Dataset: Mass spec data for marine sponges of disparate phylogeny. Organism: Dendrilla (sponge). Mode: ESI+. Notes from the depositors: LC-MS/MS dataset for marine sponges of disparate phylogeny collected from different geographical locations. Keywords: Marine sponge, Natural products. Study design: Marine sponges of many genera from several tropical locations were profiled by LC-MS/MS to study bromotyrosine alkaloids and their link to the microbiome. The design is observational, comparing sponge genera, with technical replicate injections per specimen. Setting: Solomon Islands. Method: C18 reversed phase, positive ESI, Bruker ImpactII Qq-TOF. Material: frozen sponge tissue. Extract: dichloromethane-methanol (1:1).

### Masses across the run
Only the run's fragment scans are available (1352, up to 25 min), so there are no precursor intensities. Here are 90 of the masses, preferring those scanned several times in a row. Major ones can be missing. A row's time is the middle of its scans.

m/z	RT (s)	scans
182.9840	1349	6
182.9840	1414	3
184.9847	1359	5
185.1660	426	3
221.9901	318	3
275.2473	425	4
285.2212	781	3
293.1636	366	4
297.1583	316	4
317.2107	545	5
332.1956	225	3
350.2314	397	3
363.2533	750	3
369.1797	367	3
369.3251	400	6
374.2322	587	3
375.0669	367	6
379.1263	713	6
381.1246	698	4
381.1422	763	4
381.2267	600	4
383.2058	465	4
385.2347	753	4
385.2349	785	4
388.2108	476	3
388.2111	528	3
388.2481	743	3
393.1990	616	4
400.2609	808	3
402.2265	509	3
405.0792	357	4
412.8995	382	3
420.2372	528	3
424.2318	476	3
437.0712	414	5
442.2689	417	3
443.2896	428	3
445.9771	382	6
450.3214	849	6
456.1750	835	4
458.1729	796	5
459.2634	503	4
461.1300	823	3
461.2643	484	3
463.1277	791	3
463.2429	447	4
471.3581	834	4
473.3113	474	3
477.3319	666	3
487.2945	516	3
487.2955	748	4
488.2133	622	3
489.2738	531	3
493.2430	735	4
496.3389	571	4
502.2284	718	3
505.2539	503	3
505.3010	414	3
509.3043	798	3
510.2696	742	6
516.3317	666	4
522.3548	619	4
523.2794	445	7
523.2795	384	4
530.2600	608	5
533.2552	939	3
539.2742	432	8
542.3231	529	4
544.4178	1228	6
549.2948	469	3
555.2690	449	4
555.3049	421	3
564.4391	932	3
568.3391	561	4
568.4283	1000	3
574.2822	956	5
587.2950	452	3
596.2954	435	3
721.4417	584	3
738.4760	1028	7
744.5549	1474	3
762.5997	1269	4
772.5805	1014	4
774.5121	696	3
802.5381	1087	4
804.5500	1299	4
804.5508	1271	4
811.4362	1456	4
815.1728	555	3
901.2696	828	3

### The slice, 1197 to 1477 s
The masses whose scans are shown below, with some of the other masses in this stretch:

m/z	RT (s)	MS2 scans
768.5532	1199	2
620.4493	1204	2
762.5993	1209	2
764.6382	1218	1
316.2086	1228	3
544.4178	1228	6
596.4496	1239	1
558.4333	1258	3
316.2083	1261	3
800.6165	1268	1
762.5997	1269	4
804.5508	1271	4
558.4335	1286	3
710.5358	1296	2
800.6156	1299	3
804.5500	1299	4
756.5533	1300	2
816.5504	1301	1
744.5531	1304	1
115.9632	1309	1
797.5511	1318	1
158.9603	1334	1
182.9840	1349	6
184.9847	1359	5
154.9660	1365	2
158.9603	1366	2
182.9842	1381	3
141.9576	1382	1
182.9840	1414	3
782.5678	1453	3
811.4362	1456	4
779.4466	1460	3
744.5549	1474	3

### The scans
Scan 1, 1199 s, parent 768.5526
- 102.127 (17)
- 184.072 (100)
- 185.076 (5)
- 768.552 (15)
C43H79NO8P+; most likely C43H78NO8P as [M+H]+. No structure assigned. Estimated probability 0.83. Class: Glycerophospholipids.
Annotated peaks: 102.127 C6H16N+; 184.072 C5H15NO4P+; 768.552 C43H79NO8P+ (precursor)

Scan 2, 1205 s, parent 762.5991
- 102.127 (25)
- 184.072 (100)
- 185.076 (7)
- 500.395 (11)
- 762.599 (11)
C42H85NO8P+; most likely C42H84NO8P as [M+H]+. No structure assigned. Estimated probability 0.89. Class: Glycerophospholipids.
Annotated peaks: 102.127 C6H16N+; 184.072 C5H15NO4P+; 762.599 C42H85NO8P+ (precursor)

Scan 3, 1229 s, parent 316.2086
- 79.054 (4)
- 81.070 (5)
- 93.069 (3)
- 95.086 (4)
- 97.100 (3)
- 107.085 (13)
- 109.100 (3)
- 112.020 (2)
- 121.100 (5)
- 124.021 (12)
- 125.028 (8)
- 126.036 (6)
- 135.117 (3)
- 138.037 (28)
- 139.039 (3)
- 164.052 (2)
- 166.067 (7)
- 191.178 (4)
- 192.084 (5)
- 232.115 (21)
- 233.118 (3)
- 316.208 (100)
Best ion formula, uncertain: C20H30NS+. Estimated probability 0.51.
Annotated peaks: 79.054 C6H7+; 81.070 C6H9+; 93.069 C7H9+; 95.086 C7H11+; 97.100 C7H13+; 107.085 C8H11+; 109.100 C8H13+; 112.020 C5H6NS+; 121.100 C9H13+; 124.021 C6H6NS+; 126.036 C6H8NS+; 135.117 C10H15+; 138.037 C7H8NS+; 164.052 C9H10NS+; 166.067 C9H12NS+; 191.178 C14H23+; 192.084 C11H14NS+; 232.115 C14H18NS+ (loss of C6H12); 316.208 C20H30NS+ (precursor)

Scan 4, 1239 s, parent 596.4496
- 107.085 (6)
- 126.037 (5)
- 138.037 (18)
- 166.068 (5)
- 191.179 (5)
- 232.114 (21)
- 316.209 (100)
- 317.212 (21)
Candidate ion formulas, none certain: C38H62NO2S+, score 0.62. Top candidate: [M+H]+ of C38H61NO2S. If C38H62NO2S+: assigned ions: 316.209 C20H30NS+, 232.114 C14H18NS+, 191.179 C14H23+, 166.068 C9H12NS+, 138.037 C7H8NS+, 126.037 C6H8NS+, 107.085 C8H11+.

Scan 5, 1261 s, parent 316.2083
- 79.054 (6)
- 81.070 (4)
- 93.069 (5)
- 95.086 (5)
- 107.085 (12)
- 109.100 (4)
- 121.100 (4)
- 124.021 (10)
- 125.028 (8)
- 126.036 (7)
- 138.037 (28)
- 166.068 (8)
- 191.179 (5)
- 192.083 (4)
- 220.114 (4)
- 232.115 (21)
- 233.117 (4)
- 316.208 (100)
Best ion formula, uncertain: C20H30NS+. Estimated probability 0.51.
Annotated peaks: 79.054 C6H7+; 81.070 C6H9+; 93.069 C7H9+; 95.086 C7H11+; 107.085 C8H11+; 109.100 C8H13+; 121.100 C9H13+; 124.021 C6H6NS+; 126.036 C6H8NS+; 138.037 C7H8NS+; 166.068 C9H12NS+; 191.179 C14H23+; 192.083 C11H14NS+; 220.114 C13H18NS+ (loss of C7H12); 232.115 C14H18NS+ (loss of C6H12); 316.208 C20H30NS+ (precursor)

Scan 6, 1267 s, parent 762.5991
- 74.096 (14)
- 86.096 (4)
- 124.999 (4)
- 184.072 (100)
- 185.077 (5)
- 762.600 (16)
PC 34:0, C42H84NO8P, [M+H]+; phosphatidylcholine by its class-specific fragments. Only the total of carbons and double bonds is known.
Annotated peaks: 74.096 C4H12N+; 184.072 C5H15NO4P+; 762.600 C42H85NO8P+ (precursor)

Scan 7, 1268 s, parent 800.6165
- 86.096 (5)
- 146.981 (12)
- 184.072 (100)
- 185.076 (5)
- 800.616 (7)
C45H87NO8P+; most likely C45H86NO8P as [M+H]+. No structure assigned. Estimated probability 0.96. Class: Glycerophospholipids.
Annotated peaks: 86.096 C5H12N+; 184.072 C5H15NO4P+; 800.616 C45H87NO8P+ (precursor)

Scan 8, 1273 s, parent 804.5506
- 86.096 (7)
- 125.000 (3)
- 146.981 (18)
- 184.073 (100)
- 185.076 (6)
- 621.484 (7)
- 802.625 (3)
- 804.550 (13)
Lipid PC 38:7 (C46H78NO8P, [M+H]+); chains and positions are not fixed. Estimated probability 0.93.
Annotated peaks: 86.096 C5H12N+; 184.073 C5H15NO4P+; 804.550 C46H79NO8P+ (precursor)

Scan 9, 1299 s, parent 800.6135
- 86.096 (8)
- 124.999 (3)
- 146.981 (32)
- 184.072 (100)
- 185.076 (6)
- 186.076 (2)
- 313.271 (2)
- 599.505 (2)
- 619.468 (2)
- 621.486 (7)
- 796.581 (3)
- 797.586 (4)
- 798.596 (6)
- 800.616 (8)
C45H87NO8P+; most likely C45H86NO8P as [M+H]+. No structure assigned. Estimated probability 0.97. Class: Glycerophospholipids.
Annotated peaks: 86.096 C5H12N+; 184.072 C5H15NO4P+; 621.486 C34H70O7P+; 800.616 C45H87NO8P+ (precursor)

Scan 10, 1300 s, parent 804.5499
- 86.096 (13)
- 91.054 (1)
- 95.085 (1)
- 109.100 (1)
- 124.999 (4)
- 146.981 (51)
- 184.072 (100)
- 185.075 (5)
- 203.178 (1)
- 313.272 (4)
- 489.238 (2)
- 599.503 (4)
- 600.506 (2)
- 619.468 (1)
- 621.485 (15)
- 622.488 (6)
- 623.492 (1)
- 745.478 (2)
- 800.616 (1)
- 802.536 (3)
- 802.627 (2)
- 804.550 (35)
Lipid PC 38:7 (C46H78NO8P, [M+H]+); chains and positions are not fixed. Estimated probability 0.93.
Annotated peaks: 86.096 C5H12N+; 124.999 C2H6O4P+; 184.072 C5H15NO4P+; 313.272 C19H37O3+; 599.503 C39H67O4+; 804.550 C46H79NO8P+ (precursor)

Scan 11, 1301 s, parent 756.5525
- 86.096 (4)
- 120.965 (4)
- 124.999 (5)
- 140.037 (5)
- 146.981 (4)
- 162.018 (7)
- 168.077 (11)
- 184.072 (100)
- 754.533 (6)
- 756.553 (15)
C42H79NO8P+; most likely C42H78NO8P as [M+H]+. No structure assigned. Estimated probability 0.94. Class: Glycerophospholipids.
Annotated peaks: 86.096 C5H12N+; 124.999 C2H6O4P+; 168.077 C5H15NO3P+; 184.072 C5H15NO4P+; 756.553 C42H79NO8P+ (precursor)

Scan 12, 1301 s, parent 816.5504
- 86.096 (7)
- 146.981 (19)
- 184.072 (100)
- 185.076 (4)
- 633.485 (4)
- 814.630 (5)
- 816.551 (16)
Best ion formula, uncertain: C47H79NO8P+.
Annotated peaks: 86.096 C5H12N+; 184.072 C5H15NO4P+; 816.551 C47H79NO8P+ (precursor)

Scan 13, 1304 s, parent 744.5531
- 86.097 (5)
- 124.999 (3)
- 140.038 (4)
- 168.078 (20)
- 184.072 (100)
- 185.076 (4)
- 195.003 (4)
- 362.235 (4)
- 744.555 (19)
The ion is C41H79NO8P+. Estimated probability 1.00.
Annotated peaks: 86.097 C5H12N+; 168.078 C5H15NO3P+; 184.072 C5H15NO4P+; 744.555 C41H79NO8P+ (precursor)

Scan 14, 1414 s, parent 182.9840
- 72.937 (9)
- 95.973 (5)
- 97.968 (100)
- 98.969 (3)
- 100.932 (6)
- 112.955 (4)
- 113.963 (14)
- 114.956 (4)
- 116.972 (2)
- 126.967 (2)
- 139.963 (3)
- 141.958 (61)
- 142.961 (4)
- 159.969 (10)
Reads as inorganic or metal-containing ion. Estimated probability 0.80.

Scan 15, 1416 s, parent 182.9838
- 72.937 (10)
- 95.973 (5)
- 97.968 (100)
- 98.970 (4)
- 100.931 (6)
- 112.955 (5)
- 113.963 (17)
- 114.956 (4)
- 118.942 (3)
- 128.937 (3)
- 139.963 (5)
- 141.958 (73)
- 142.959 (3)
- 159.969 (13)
Reads as inorganic or metal-containing ion. Estimated probability 0.80.

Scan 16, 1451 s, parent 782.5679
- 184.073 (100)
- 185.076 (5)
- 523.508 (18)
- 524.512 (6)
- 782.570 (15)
C44H81NO8P+; most likely C44H80NO8P as [M+H]+. No structure assigned. Estimated probability 0.93. Class: Glycerophospholipids.
Annotated peaks: 184.073 C5H15NO4P+; 523.508 C34H67O3+; 782.570 C44H81NO8P+ (precursor)

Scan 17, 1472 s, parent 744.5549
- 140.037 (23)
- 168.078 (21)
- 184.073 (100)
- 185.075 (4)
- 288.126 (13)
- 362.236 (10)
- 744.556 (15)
Best ion formula, uncertain: C41H79NO8P+. Estimated probability 0.82. Class: Glycerophospholipids.
Annotated peaks: 168.078 C5H15NO3P+; 184.073 C5H15NO4P+; 744.556 C41H79NO8P+ (precursor)

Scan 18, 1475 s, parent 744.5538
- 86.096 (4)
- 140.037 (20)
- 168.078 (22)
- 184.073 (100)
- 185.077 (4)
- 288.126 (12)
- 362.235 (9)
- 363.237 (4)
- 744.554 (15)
Best ion formula, uncertain: C41H79NO8P+. Estimated probability 0.89. Class: Glycerophospholipids.
Annotated peaks: 86.096 C5H12N+; 168.078 C5H15NO3P+; 184.073 C5H15NO4P+; 362.235 C21H32NO4+; 744.554 C41H79NO8P+ (precursor)

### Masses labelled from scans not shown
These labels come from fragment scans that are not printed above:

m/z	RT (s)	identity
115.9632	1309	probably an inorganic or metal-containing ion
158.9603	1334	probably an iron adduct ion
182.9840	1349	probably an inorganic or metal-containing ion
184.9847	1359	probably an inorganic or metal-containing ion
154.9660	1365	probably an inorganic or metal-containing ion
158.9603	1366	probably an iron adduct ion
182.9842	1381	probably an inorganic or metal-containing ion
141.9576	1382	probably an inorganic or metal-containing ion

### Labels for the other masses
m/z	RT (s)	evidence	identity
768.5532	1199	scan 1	probably C43H78NO8P [M+H]+
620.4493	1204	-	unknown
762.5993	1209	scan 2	probably C42H84NO8P [M+H]+
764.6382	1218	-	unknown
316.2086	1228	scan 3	tentatively C20H30NS+
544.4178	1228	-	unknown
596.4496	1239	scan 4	unknown
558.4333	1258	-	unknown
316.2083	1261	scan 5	tentatively C20H30NS+
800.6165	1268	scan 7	probably C45H86NO8P [M+H]+
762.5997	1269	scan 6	PC 34:0, C42H84NO8P [M+H]+
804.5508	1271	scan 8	PC 38:7, C46H78NO8P [M+H]+
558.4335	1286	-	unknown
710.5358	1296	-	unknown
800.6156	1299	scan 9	probably C45H86NO8P [M+H]+
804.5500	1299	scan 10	PC 38:7, C46H78NO8P [M+H]+
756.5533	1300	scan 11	probably C42H78NO8P [M+H]+
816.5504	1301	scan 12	tentatively C47H79NO8P+
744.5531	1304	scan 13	C41H79NO8P+
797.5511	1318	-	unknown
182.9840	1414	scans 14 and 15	probably an inorganic or metal-containing ion
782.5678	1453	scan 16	probably C44H80NO8P [M+H]+
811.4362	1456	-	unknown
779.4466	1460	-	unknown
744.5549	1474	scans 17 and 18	tentatively C41H79NO8P+